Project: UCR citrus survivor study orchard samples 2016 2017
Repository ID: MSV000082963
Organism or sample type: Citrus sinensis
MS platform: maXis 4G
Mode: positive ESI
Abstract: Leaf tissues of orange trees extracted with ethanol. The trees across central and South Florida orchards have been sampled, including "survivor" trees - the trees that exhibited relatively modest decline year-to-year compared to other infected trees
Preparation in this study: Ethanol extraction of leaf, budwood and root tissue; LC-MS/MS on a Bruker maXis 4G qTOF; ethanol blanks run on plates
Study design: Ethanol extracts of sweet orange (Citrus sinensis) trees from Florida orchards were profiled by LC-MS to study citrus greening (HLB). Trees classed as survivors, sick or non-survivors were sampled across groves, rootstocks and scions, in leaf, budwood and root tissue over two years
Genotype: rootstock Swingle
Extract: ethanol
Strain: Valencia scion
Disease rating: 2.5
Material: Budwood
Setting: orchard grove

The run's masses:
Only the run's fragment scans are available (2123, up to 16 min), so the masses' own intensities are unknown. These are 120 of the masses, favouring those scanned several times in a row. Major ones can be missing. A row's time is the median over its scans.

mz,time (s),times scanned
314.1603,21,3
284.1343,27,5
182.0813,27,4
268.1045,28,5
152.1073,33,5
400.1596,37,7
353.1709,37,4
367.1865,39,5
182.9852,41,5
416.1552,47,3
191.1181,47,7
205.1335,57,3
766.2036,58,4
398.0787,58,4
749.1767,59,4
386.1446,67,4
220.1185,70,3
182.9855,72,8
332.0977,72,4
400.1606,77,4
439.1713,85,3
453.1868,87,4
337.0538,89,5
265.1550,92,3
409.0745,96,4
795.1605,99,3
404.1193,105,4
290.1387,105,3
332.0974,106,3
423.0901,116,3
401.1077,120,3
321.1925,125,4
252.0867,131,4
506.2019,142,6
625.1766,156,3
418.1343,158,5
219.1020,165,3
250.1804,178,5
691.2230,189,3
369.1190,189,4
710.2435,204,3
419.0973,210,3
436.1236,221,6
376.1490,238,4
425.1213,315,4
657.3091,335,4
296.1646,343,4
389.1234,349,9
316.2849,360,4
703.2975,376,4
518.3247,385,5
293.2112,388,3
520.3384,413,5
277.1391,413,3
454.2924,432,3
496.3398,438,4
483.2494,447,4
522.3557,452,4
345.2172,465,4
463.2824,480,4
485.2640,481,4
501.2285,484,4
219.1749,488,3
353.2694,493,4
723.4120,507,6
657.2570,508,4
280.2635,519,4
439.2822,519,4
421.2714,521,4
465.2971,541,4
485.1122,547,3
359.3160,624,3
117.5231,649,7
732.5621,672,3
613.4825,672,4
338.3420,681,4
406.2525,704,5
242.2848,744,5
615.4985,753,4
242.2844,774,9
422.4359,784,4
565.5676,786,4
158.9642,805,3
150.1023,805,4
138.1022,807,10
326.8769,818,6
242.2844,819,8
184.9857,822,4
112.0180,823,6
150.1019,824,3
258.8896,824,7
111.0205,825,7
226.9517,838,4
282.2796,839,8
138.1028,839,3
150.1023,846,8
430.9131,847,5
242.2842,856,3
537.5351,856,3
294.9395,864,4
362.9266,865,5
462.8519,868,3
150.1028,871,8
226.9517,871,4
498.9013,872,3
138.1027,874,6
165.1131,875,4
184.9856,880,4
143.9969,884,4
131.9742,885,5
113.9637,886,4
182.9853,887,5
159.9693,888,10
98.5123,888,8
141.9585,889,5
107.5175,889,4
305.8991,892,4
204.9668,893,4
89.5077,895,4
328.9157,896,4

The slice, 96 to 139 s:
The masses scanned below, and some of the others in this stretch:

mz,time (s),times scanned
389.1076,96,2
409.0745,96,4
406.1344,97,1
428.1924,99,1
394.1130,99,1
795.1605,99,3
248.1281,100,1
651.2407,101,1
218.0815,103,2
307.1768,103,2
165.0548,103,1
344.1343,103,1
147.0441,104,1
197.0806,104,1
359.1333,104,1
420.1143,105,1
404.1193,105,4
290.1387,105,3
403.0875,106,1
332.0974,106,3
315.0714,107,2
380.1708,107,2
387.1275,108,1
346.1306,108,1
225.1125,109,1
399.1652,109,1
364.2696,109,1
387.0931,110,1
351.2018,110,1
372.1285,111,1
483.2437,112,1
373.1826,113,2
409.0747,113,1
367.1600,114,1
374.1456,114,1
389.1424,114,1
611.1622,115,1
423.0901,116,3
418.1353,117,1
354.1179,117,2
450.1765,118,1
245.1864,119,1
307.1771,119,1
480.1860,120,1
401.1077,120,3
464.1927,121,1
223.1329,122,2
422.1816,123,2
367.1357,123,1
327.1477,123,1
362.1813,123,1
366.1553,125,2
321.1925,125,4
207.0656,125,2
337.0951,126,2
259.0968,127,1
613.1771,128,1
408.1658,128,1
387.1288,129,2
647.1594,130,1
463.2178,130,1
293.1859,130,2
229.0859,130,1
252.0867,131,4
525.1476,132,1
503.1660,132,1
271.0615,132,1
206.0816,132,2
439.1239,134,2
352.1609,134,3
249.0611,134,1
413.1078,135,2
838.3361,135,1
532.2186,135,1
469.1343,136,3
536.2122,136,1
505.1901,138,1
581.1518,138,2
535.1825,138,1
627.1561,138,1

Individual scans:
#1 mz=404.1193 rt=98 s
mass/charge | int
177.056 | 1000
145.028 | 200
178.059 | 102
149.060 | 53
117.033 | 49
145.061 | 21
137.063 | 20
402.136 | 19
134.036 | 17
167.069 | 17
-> Likely O-Feruloylgalactaric acid, COc1cc(C=CC(=O)OC(C(=O)O)C(O)C(O)C(O)C(=O)O)ccc1O (C16H18O11, [M+NH4]+).
Chance of each structure for C16H18O11 [M+NH4]+:
  O-Feruloylgalactaric acid, COc1cc(C=CC(=O)OC(C(=O)O)C(O)C(O)C(O)C(=O)O)ccc1O: 0.81
  other: 0.19
Peak formulas, by exact mass:
  177.056 = C10H9O3+ feruloyl acylium
  149.060 = C9H9O2+
  145.028 = C9H5O2+
  117.033 = C8H5O+

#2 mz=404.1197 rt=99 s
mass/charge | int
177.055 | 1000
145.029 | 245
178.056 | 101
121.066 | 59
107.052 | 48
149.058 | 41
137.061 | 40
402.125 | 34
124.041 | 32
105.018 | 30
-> Likely O-Feruloylgalactaric acid, COc1cc(C=CC(=O)OC(C(=O)O)C(O)C(O)C(O)C(=O)O)ccc1O (C16H18O11, [M+NH4]+).
Chance of each structure for C16H18O11 [M+NH4]+:
  O-Feruloylgalactaric acid, COc1cc(C=CC(=O)OC(C(=O)O)C(O)C(O)C(O)C(=O)O)ccc1O: 0.78
  other: 0.22
Peak formulas, by exact mass:
  177.055 = C10H9O3+ feruloyl acylium
  145.029 = C9H5O2+
  121.066 = C8H9O+

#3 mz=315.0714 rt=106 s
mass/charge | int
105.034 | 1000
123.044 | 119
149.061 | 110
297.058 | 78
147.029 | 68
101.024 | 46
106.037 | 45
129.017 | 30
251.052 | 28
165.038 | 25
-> [M+H]+ of C13H14O9; best candidate, uncertain: 2-benzoyloxy-3,4,5-trihydroxyhexanedioic acid, O=C(OC(C(=O)O)C(O)C(O)C(O)C(=O)O)c1ccccc1.
Chance of each structure for C13H14O9 [M+H]+:
  2-benzoyloxy-3,4,5-trihydroxyhexanedioic acid, O=C(OC(C(=O)O)C(O)C(O)C(O)C(=O)O)c1ccccc1: 0.65
  other: 0.35
Peak formulas, by exact mass:
  149.061 = C9H9O2+
  147.029 = C5H7O5+
  123.044 = C7H7O2+
  105.034 = C7H5O+
  101.024 = C4H5O3+

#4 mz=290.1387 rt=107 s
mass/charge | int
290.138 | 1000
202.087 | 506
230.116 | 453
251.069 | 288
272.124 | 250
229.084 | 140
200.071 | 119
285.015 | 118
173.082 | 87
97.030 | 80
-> C16H20NO4+; most likely C16H19NO4 as [M+H]+. No structure assigned.

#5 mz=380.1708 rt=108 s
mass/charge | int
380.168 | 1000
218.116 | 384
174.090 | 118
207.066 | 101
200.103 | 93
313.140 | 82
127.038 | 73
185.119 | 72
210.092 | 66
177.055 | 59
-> C19H26NO7+; most likely C19H25NO7 as [M+H]+. No structure assigned. This scan alone may not settle the call.
Peak formulas, by exact mass:
  218.116 = C13H16NO2+
  207.066 = C11H11O4+
  185.119 = C10H17O3+
  177.055 = C10H9O3+

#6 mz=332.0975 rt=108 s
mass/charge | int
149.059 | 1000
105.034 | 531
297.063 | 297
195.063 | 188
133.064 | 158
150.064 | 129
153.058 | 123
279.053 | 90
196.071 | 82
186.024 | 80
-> Appears at about the same time as scan 3, and together they fit one molecule, C13H14O9, as [M+H]+ there and [M+NH4]+ here. So this ion is probably C13H18NO9+.
Chance of each structure for C13H14O9 [M+NH4]+:
  2-benzoyloxy-3,4,5-trihydroxyhexanedioic acid, O=C(OC(C(=O)O)C(O)C(O)C(O)C(=O)O)c1ccccc1: 0.45
  O=C(OC(C(O)C(=O)O)C(O)C(O)C(=O)O)c1ccccc1 (in silico): 0.04
  other: 0.51
Peak formulas, by exact mass:
  297.063 = C13H13O8+ (loss of H2O + NH3)
  186.024 = C3H8NO8+
  149.059 = C9H9O2+
  133.064 = C9H9O+
  105.034 = C7H5O+

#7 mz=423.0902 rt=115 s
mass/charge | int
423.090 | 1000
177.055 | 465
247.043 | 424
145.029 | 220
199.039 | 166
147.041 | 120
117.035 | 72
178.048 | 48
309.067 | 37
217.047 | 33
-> C17H20NaO11+; most likely C17H20O11 as [M+Na]+. No structure assigned.
Chance of each structure for C17H20O11 [M+Na]+:
  COc1cc(C=CC(=O)OC(C(=O)O)C(O)C(OC)C(O)C(=O)O)ccc1O: 0.13
  other: 0.87
Peak formulas, by exact mass:
  423.090 = C17H20NaO11+ precursor
  247.043 = C7H12NaO8+
  217.047 = C10H10NaO4+
  199.039 = C12H7O3+
  177.055 = C10H9O3+
  147.041 = C7H8NaO2+
  145.029 = C9H5O2+
  117.035 = C8H5O+

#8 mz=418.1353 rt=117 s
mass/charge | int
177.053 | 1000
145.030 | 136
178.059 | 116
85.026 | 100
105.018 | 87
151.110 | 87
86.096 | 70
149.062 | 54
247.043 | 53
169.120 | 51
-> Comes out with scan 7, and the two masses fit one molecule, C17H20O11, as [M+Na]+ there and [M+NH4]+ here. The ion is then C17H24NO11+.

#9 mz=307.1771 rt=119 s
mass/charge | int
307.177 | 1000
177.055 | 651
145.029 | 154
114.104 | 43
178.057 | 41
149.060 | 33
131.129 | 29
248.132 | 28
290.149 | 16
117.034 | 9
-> The ion is C15H23N4O3+. Likely class: Cinnamic acids and derivatives.
Peak formulas, by exact mass:
  307.177 = C15H23N4O3+ precursor
  177.055 = C10H9O3+
  149.060 = C9H9O2+
  145.029 = C9H5O2+
  131.129 = C5H15N4+
  114.104 = C5H12N3+

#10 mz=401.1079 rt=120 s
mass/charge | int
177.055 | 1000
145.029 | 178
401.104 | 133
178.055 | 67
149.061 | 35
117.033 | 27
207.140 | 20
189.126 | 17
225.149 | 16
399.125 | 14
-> Elutes with scan 7, and the two masses fit one molecule, C17H20O11, as [M+Na]+ there and [M+H]+ here. So this ion is probably C17H21O11+.
Peak formulas, by exact mass:
  401.104 = C17H21O11+ precursor
  177.055 = C10H9O3+
  145.029 = C9H5O2+

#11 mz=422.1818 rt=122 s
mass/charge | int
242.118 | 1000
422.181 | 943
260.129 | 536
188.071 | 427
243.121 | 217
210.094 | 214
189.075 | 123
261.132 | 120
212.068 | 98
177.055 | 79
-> C21H28NO8+; most likely C21H27NO8 as [M+H]+. No structure assigned. Likely class: Quinolines and derivatives.
Chance of each structure for C21H27NO8 [M+H]+:
  COc1c2c(nc3ccccc13)OC(C)(C)C(OC1OC(CO)C(O)C(O)C1O)C2 (in silico): 0.12
  other: 0.88
Peak formulas, by exact mass:
  422.181 = C21H28NO8+ precursor
  260.129 = C15H18NO3+
  242.118 = C15H16NO2+
  188.071 = C11H10NO2+
  177.055 = C10H9O3+

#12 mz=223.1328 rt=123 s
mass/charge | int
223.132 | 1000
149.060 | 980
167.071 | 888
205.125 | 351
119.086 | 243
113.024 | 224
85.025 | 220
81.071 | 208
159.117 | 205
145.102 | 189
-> The ion is C13H19O3+.
Peak formulas, by exact mass:
  223.132 = C13H19O3+ precursor
  167.071 = C9H11O3+ (loss of C4H8)
  159.117 = C12H15+ (loss of CH2O2 + H2O)
  149.060 = C9H9O2+ (loss of C4H10O)
  145.102 = C11H13+ (loss of C2H6O3)
  119.086 = C9H11+
  113.024 = C5H5O3+
  81.071 = C6H9+

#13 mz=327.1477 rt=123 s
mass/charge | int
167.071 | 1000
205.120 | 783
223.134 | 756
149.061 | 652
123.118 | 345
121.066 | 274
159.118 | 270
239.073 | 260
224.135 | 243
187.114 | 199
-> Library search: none. No confident formula. By mass alone: 159.118 C12H15+, 123.118 C9H15+.

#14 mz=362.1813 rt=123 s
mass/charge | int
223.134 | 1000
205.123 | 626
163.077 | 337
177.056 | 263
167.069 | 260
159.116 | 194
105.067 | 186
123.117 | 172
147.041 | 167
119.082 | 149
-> C16H28NO8+; most likely C16H24O8 as [M+NH4]+. No structure assigned. This scan alone may not settle the call.
Peak formulas, by exact mass:
  223.134 = C13H19O3+
  205.123 = C13H17O2+
  177.056 = C10H9O3+
  167.069 = C9H11O3+
  163.077 = C10H11O2+
  159.116 = C12H15+
  123.117 = C9H15+

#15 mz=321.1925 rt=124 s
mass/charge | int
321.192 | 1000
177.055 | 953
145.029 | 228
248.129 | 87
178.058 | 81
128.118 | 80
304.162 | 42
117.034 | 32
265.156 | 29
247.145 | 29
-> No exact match. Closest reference: Feruloyl agmatine, COc1cc(C=CC(=O)NCCCCN=C(N)N)ccc1O ([M+H]+ 307.1765), shifted by +14.0157 (+CH2). Ion C16H25N4O3+, neutral C16H24N4O3. Most simply one more CH2 (methylated form or homolog), position undetermined. Treat the relationship as a lead only.
Peak formulas, by exact mass:
  321.192 = C16H25N4O3+ precursor
  248.129 = C14H18NO3+ (loss of C2H7N3)
  247.145 = C14H19N2O2+ (loss of C2H6N2O)
  177.055 = C10H9O3+
  145.029 = C9H5O2+
  128.118 = C6H14N3+
  117.034 = C8H5O+

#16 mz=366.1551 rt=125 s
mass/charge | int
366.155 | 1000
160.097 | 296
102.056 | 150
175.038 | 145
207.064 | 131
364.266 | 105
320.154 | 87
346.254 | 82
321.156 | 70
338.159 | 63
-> The ion is C18H24NO7+. This scan alone may not settle the call.
Chance of each structure for C18H23NO7 [M+H]+:
  COc1cc(C=CC(=O)OC2CC(C(=O)[O-])[N+](C)(C)C2)cc(OC)c1O (in silico): 0.14
  COc1cc(C=CC(=O)OC2CCN(C)C(C(=O)O)C2)cc(OC)c1O (in silico): 0.03
  other: 0.83
Peak formulas, by exact mass:
  366.155 = C18H24NO7+ precursor
  338.159 = C17H24NO6+ (loss of CO)
  207.064 = C11H11O4+
  175.038 = C10H7O3+
  160.097 = C7H14NO3+
  102.056 = C4H8NO2+

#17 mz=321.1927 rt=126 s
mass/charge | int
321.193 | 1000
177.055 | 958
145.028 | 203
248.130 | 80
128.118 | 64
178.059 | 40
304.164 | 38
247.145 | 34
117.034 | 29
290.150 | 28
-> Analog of Feruloyl agmatine (COc1cc(C=CC(=O)NCCCCN=C(N)N)ccc1O); mass difference +14.0157, +CH2. Formula C16H24N4O3, [M+H]+. Reads as one more CH2 (methylated form or homolog). The scaffold is a hypothesis.
Peak formulas, by exact mass:
  321.193 = C16H25N4O3+ precursor
  304.164 = C16H22N3O3+ (loss of NH3)
  290.150 = C15H20N3O3+ (loss of CH5N)
  248.130 = C14H18NO3+ (loss of C2H7N3)
  247.145 = C14H19N2O2+ (loss of C2H6N2O)
  177.055 = C10H9O3+
  145.028 = C9H5O2+
  128.118 = C6H14N3+
  117.034 = C8H5O+

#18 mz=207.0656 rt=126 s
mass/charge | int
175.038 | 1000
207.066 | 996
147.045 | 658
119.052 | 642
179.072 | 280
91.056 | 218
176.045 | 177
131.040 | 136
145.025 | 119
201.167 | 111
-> The ion is C11H11O4+. This scan alone may not settle the call.

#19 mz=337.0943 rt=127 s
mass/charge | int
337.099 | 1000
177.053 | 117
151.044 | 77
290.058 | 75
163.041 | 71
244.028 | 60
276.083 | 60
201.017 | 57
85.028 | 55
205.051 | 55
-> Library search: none. No confident formula. Neutral losses: C5H8O4 to 205.051.

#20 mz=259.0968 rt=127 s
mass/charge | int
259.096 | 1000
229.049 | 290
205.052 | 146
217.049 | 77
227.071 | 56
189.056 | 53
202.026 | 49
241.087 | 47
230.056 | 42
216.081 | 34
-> The ion is C15H15O4+.
Peak formulas, by exact mass:
  259.096 = C15H15O4+ precursor
  241.087 = C15H13O3+ (loss of H2O)
  229.049 = C13H9O4+ (loss of C2H6)
  227.071 = C14H11O3+ (loss of CH4O)
  217.049 = C12H9O4+ (loss of C3H6)
  205.052 = C11H9O4+ (loss of C4H6)
  189.056 = C11H9O3+ (loss of C4H6O)

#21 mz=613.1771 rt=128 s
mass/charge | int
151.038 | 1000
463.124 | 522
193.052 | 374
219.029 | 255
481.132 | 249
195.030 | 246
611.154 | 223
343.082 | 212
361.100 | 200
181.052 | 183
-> Tentative composition C27H33O16+.
Peak formulas, by exact mass:
  481.132 = C22H25O12+
  463.124 = C22H23O11+
  361.100 = C11H21O13+
  343.082 = C18H15O7+
  219.029 = C11H7O5+
  195.030 = C9H7O5+
  151.038 = C8H7O3+

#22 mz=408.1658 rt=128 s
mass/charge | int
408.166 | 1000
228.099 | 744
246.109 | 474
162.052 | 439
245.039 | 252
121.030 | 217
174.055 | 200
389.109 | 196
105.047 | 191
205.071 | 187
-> Tentative composition C20H26NO8+. This scan alone may not settle the call.
Peak formulas, by exact mass:
  408.166 = C20H26NO8+ precursor
  205.071 = C8H13O6+
  174.055 = C10H8NO2+
  121.030 = C7H5O2+

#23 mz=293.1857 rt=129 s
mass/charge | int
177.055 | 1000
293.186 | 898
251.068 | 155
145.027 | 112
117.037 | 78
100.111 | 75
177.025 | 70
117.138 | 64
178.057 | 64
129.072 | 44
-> C16H25N2O3+; most likely C16H24N2O3 as [M+H]+. No structure assigned. This scan alone may not settle the call.
Chance of each structure for C16H24N2O3 [M+H]+:
  COc1cc(C=CC(=O)NCCCCCCN)ccc1O (in silico): 0.07
  CNCCCCCNC(=O)C=Cc1ccc(O)c(OC)c1 (in silico): 0.07
  other: 0.86
Peak formulas, by exact mass:
  293.186 = C16H25N2O3+ precursor
  177.055 = C10H9O3+
  117.138 = C6H17N2+
  100.111 = C6H14N+

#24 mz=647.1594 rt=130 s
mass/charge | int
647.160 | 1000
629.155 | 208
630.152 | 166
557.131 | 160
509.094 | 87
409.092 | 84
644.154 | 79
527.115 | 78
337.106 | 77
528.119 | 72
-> Tentative composition C28H32NaO16+.

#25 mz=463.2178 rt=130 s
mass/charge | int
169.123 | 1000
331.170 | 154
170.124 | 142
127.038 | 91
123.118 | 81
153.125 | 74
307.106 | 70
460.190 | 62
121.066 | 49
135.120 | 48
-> Tentative composition C21H35O11+.
Peak formulas, by exact mass:
  307.106 = C12H19O9+
  169.123 = C10H17O2+
  127.038 = C6H7O3+
  123.118 = C9H15+
  121.066 = C8H9O+

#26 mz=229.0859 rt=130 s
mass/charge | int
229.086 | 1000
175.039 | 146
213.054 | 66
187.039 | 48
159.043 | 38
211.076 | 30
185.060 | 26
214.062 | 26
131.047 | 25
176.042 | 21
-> The ion is C14H13O3+.
Peak formulas, by exact mass:
  229.086 = C14H13O3+ precursor
  213.054 = C13H9O3+ (loss of CH4)
  211.076 = C14H11O2+ (loss of H2O)
  187.039 = C11H7O3+ (loss of C3H6)
  185.060 = C12H9O2+ (loss of C2H4O)
  175.039 = C10H7O3+ (loss of C4H6)
  159.043 = C10H7O2+ (loss of C4H6O)

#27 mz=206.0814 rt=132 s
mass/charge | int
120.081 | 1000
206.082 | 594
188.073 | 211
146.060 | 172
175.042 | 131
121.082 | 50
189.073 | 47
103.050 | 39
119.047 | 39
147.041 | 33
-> C11H12NO3+; most likely C11H11NO3 as [M+H]+. No structure assigned. This scan alone may not settle the call.
Peak formulas, by exact mass:
  206.082 = C11H12NO3+ precursor
  146.060 = C9H8NO+ (loss of C2H4O2)
  120.081 = C8H10N+ (loss of C3H2O3)

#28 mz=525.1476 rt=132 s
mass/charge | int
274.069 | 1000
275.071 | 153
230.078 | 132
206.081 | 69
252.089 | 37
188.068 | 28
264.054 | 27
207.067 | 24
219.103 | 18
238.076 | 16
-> Likely n-carboxyacetyl-d-phenylalanine, O=C(O)CC(=O)NC(Cc1ccccc1)C(=O)O (C12H13NO5, [2M+Na]+). Likely class: Carboxylic acids and derivatives. Another ion of the same compound would help confirm this.
Peak formulas, by exact mass:
  274.069 = C12H13NNaO5+
  230.078 = C11H13NNaO3+
  206.081 = C11H12NO3+

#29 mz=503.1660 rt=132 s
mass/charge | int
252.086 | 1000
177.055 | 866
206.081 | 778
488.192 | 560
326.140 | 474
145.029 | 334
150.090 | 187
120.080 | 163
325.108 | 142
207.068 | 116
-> Elutes with scan 28, and the two masses fit one molecule, C12H13NO5, as [2M+Na]+ there and [2M+H]+ here. So this ion is probably C24H27N2O10+.
Peak formulas, by exact mass:
  326.140 = C19H20NO4+
  325.108 = C19H17O5+
  252.086 = C12H14NO5+
  206.081 = C11H12NO3+
  177.055 = C10H9O3+
  150.090 = C9H12NO+
  145.029 = C9H5O2+
  120.080 = C8H10N+

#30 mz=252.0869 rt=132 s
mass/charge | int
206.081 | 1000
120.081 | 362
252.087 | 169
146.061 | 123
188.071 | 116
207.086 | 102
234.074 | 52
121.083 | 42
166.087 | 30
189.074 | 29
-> Comes out with scan 28, and together they fit one molecule, C12H13NO5, as [2M+Na]+ there and [M+H]+ here. The ion is then C12H14NO5+.
Peak formulas, by exact mass:
  252.087 = C12H14NO5+ precursor
  234.074 = C12H12NO4+ (loss of H2O)
  206.081 = C11H12NO3+ (loss of CH2O2)
  188.071 = C11H10NO2+ (loss of CH2O2 + H2O)
  146.061 = C9H8NO+
  120.081 = C8H10N+

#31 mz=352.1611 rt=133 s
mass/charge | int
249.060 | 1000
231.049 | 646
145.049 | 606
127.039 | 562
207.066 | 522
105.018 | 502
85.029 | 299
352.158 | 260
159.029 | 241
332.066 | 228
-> C14H26NO9+; most likely C14H22O9 as [M+NH4]+. No structure assigned.
Chance of each structure for C14H22O9 [M+NH4]+:
  CC(C)=CCOC1OC(COC(=O)CC(=O)O)C(O)C(O)C1O (in silico): 0.08
  C=CC(C)(C)OC1OC(COC(=O)CC(=O)O)C(O)C(O)C1O (in silico): 0.03
  other: 0.89
Peak formulas, by exact mass:
  352.158 = C14H26NO9+ precursor
  249.060 = C9H13O8+
  207.066 = C11H11O4+
  159.029 = C6H7O5+
  145.049 = C6H9O4+
  127.039 = C6H7O3+
  105.018 = C3H5O4+
  85.029 = C4H5O2+

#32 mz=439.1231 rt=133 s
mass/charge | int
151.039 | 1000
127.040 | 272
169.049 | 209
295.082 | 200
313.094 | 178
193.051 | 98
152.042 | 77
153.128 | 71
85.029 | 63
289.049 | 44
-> C20H23O11+; most likely C20H22O11 as [M+H]+. No structure assigned. Likely class: Tannins.
Chance of each structure for C20H22O11 [M+H]+:
  COc1cc(C(=O)OCC2OC(Oc3cc(O)cc(O)c3)C(O)C(O)C2O)ccc1O: 0.24
  COc1cc(C(=O)OCC2OC(Oc3c(C)occc3=O)C(O)C(O)C2O)ccc1O (in silico): 0.15
  other: 0.61
Peak formulas, by exact mass:
  313.094 = C14H17O8+
  295.082 = C14H15O7+
  193.051 = C10H9O4+
  169.049 = C8H9O4+
  153.128 = C10H17O+
  151.039 = C8H7O3+
  127.040 = C6H7O3+
  85.029 = C4H5O2+

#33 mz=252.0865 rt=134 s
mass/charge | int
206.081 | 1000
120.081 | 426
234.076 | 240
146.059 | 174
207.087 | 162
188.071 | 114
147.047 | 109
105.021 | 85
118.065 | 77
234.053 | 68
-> Appears at about the same time as scan 28, and together they fit one molecule, C12H13NO5, as [2M+Na]+ there and [M+H]+ here. So this ion is probably C12H14NO5+.
Peak formulas, by exact mass:
  234.076 = C12H12NO4+ (loss of H2O)
  206.081 = C11H12NO3+ (loss of CH2O2)
  188.071 = C11H10NO2+ (loss of CH2O2 + H2O)
  146.059 = C9H8NO+
  120.081 = C8H10N+
  118.065 = C8H8N+

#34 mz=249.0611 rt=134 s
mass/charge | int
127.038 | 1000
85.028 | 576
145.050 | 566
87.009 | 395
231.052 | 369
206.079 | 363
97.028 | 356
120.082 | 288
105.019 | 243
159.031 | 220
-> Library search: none. Ranked ion formulas (unconfirmed): C10H9N4O4+, score 0.73. The first would be C10H8N4O4 as [M+H]+. Under C10H9N4O4+: fragment formulas: 231.052 C10H7N4O3+, 127.038 C6H7O3+, 97.028 C5H5O2+, 87.009 C3H3O3+, 85.028 C4H5O2+. Neutral losses: H2O to 231.052.

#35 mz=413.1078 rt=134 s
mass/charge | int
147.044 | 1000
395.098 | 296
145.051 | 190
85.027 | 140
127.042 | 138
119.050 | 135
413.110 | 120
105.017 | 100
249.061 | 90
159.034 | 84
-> C18H21O11+; most likely C18H20O11 as [M+H]+. No structure assigned.
Peak formulas, by exact mass:
  413.110 = C18H21O11+ precursor
  395.098 = C18H19O10+ (loss of H2O)
  249.061 = C9H13O8+
  147.044 = C9H7O2+
  119.050 = C8H7O+
  85.027 = C4H5O2+

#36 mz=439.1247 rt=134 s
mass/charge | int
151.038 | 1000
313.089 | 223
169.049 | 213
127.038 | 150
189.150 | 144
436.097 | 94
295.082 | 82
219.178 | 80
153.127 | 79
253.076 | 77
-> C20H23O11+; most likely C20H22O11 as [M+H]+. No structure assigned.
Chance of each structure for C20H22O11 [M+H]+:
  COc1cc(C(=O)OCC2OC(Oc3cc(O)cc(O)c3)C(O)C(O)C2O)ccc1O: 0.20
  other: 0.80
Peak formulas, by exact mass:
  295.082 = C14H15O7+
  169.049 = C8H9O4+
  153.127 = C10H17O+
  151.038 = C8H7O3+
  127.038 = C6H7O3+

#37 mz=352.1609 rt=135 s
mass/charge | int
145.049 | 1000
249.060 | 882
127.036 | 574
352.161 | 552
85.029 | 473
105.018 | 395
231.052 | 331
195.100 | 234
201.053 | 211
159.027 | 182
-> C14H26NO9+; most likely C14H22O9 as [M+NH4]+. No structure assigned.
Chance of each structure for C14H22O9 [M+NH4]+:
  CC(C)=CCOC1OC(COC(=O)CC(=O)O)C(O)C(O)C1O (in silico): 0.08
  C=CC(C)(C)OC1OC(COC(=O)CC(=O)O)C(O)C(O)C1O (in silico): 0.03
  other: 0.89
Peak formulas, by exact mass:
  352.161 = C14H26NO9+ precursor
  249.060 = C9H13O8+
  145.049 = C6H9O4+
  105.018 = C3H5O4+
  85.029 = C4H5O2+

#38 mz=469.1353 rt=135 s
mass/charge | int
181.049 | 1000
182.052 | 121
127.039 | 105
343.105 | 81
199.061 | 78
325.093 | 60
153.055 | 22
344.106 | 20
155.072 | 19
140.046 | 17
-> [M+H]+ of C21H24O12; a weak lead is COc1cc(C(=O)OCC2OC(Oc3cc(O)cc(O)c3)C(O)C(O)C2O)cc(OC)c1O or something close to it. Likely class: Tannins.
Chance of each structure for C21H24O12 [M+H]+:
  COc1cc(C(=O)OCC2OC(Oc3cc(O)cc(O)c3)C(O)C(O)C2O)cc(OC)c1O: 0.26
  COc1cc(C(=O)OCC2OC(Oc3c(C)occc3=O)C(O)C(O)C2O)cc(OC)c1O (in silico): 0.04
  other: 0.70
Peak formulas, by exact mass:
  343.105 = C15H19O9+
  325.093 = C15H17O8+
  199.061 = C9H11O5+
  181.049 = C9H9O4+
  127.039 = C6H7O3+

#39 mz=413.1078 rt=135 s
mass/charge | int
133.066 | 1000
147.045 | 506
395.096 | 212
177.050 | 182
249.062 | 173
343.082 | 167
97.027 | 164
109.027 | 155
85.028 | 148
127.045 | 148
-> Tentative composition C18H21O11+. This scan alone may not settle the call.
Peak formulas, by exact mass:
  395.096 = C18H19O10+ (loss of H2O)
  249.062 = C9H13O8+
  147.045 = C9H7O2+
  133.066 = C9H9O+
  85.028 = C4H5O2+

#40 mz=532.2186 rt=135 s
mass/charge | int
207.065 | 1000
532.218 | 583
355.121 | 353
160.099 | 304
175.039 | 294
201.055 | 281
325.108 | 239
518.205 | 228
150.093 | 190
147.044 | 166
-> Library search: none. Ranked ion formulas (unconfirmed): C27H34NO10+, score 0.38. By mass alone: 150.093 C9H12NO+.

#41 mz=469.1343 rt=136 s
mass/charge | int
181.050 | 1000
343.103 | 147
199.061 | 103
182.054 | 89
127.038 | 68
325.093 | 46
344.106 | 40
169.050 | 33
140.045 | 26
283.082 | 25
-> [M+H]+ of C21H24O12; a weak lead is COc1cc(C(=O)OCC2OC(Oc3cc(O)cc(O)c3)C(O)C(O)C2O)cc(OC)c1O or something close to it. Likely class: Tannins.
Chance of each structure for C21H24O12 [M+H]+:
  COc1cc(C(=O)OCC2OC(Oc3cc(O)cc(O)c3)C(O)C(O)C2O)cc(OC)c1O: 0.26
  COc1cc(C(=O)OCC2OC(Oc3c(C)occc3=O)C(O)C(O)C2O)cc(OC)c1O (in silico): 0.04
  other: 0.70
Peak formulas, by exact mass:
  343.103 = C15H19O9+
  325.093 = C15H17O8+
  199.061 = C9H11O5+
  181.050 = C9H9O4+
  127.038 = C6H7O3+

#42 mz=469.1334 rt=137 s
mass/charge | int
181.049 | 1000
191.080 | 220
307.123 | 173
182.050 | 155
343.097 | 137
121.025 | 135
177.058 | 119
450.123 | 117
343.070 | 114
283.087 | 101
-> Tentative composition C21H25O12+. This scan alone may not settle the call.

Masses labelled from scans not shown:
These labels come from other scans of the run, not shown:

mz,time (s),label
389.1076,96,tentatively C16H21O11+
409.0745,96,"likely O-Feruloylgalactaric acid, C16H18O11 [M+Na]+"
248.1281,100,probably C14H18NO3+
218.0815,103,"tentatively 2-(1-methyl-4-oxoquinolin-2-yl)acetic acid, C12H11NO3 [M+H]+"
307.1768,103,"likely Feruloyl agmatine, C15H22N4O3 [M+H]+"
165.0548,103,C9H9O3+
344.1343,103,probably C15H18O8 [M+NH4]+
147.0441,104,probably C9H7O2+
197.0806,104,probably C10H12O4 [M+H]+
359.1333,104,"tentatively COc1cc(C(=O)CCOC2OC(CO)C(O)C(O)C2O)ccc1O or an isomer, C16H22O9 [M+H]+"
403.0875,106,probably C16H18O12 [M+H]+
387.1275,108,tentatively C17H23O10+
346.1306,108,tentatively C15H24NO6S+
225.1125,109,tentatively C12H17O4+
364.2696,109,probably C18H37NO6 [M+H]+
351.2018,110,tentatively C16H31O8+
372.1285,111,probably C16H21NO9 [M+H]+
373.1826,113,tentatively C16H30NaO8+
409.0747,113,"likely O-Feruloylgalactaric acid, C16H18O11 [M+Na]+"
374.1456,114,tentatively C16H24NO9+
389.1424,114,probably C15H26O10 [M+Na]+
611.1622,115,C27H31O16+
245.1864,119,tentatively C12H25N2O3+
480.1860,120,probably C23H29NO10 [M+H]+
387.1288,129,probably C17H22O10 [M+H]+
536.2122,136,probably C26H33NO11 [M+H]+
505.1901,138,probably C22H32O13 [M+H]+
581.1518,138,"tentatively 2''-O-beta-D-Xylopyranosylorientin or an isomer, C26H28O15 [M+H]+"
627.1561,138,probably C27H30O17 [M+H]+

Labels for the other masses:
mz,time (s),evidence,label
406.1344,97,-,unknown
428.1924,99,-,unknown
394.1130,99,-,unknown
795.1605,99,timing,probably [2M+Na]+ of the molecule that gives 409.0745 (likely O-Feruloylgalactaric acid)
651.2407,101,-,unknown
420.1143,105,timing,probably [M+NH4]+ of the molecule that gives 403.0875 (C16H18O12)
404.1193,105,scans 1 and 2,"likely O-Feruloylgalactaric acid, C16H18O11 [M+NH4]+"
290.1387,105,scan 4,probably C16H19NO4 [M+H]+
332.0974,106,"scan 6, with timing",probably [M+NH4]+ of the molecule that gives 315.0714 (C13H14O9)
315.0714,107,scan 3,"tentatively 2-benzoyloxy-3,4,5-trihydroxyhexanedioic acid, C13H14O9 [M+H]+"
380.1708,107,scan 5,probably C19H25NO7 [M+H]+
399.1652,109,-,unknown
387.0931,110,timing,probably [M+H]+ of the molecule that gives 404.1193 (likely O-Feruloylgalactaric acid)
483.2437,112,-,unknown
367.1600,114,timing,probably [M+H]+ of the molecule that gives 389.1424 (C15H26O10)
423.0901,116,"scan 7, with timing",probably [M+Na]+ of the molecule that gives 401.1077 (C17H20O11)
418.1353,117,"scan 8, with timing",probably [M+NH4]+ of the molecule that gives 401.1077 (C17H20O11)
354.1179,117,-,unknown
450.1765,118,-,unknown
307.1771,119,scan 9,C15H23N4O3+
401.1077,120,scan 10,probably C17H20O11 [M+H]+
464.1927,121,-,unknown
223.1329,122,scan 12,C13H19O3+
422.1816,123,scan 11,probably C21H27NO8 [M+H]+
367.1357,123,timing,probably [M+Na]+ of the molecule that gives 362.1813 (C16H24O8)
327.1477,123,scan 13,unknown
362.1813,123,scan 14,probably C16H24O8 [M+NH4]+
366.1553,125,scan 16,probably C18H24NO7+
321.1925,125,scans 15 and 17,probably C16H24N4O3 [M+H]+
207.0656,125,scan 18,probably C11H11O4+
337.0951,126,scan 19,unknown
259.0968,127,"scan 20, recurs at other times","C15H15O4+ (perhaps background, or a peak's tail)"
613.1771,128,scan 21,tentatively C27H33O16+
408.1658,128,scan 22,tentatively C20H26NO8+
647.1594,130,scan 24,tentatively C28H32NaO16+
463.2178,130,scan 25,tentatively C21H35O11+
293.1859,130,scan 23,probably C16H24N2O3 [M+H]+
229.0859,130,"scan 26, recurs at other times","C14H13O3+ (perhaps background, or a peak's tail)"
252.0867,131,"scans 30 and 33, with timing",probably [M+H]+ of the molecule that gives 525.1476 (likely n-carboxyacetyl-d-phenylalanine)
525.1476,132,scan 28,"likely n-carboxyacetyl-d-phenylalanine, C12H13NO5 [2M+Na]+"
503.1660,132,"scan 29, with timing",probably [2M+H]+ of the molecule that gives 525.1476 (likely n-carboxyacetyl-d-phenylalanine)
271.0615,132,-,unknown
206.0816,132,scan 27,probably C11H11NO3 [M+H]+
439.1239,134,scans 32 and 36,probably C20H22O11 [M+H]+
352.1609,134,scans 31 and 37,probably C14H22O9 [M+NH4]+
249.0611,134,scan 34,unknown
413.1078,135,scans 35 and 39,probably C18H20O11 [M+H]+
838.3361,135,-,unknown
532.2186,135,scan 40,unknown
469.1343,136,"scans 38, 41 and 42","tentatively COc1cc(C(=O)OCC2OC(Oc3cc(O)cc(O)c3)C(O)C(O)C2O)cc(OC)c1O or an isomer, C21H24O12 [M+H]+"
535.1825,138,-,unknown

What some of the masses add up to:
- At 96 s, 2 masses probably come from one molecule, likely O-Feruloylgalactaric acid (C16H18O11): 409.0745 [M+Na]+ and 795.1605 [2M+Na]+.
- At 105 s, 2 masses probably come from one molecule, likely O-Feruloylgalactaric acid (C16H18O11): 404.1193 [M+NH4]+ and 387.0931 [M+H]+.
- At 106 s, 2 masses probably come from one molecule, C16H18O12: 403.0875 [M+H]+ and 420.1143 [M+NH4]+.
- At 107 s, 2 masses probably come from one molecule, tentatively 2-benzoyloxy-3,4,5-trihydroxyhexanedioic acid (C13H14O9): 315.0714 [M+H]+ and 332.0974 [M+NH4]+.
- At 114 s, 2 masses probably come from one molecule, C15H26O10: 389.1424 [M+Na]+ and 367.1600 [M+H]+.
- At 120 s, 3 masses probably come from one molecule, C17H20O11: 401.1077 [M+H]+, 423.0901 [M+Na]+ and 418.1353 [M+NH4]+.
- At 123 s, 2 masses probably come from one molecule, C16H24O8: 362.1813 [M+NH4]+ and 367.1357 [M+Na]+.
- At 132 s, 3 masses probably come from one molecule, likely n-carboxyacetyl-d-phenylalanine (C12H13NO5): 525.1476 [2M+Na]+, 252.0867 [M+H]+ and 503.1660 [2M+H]+.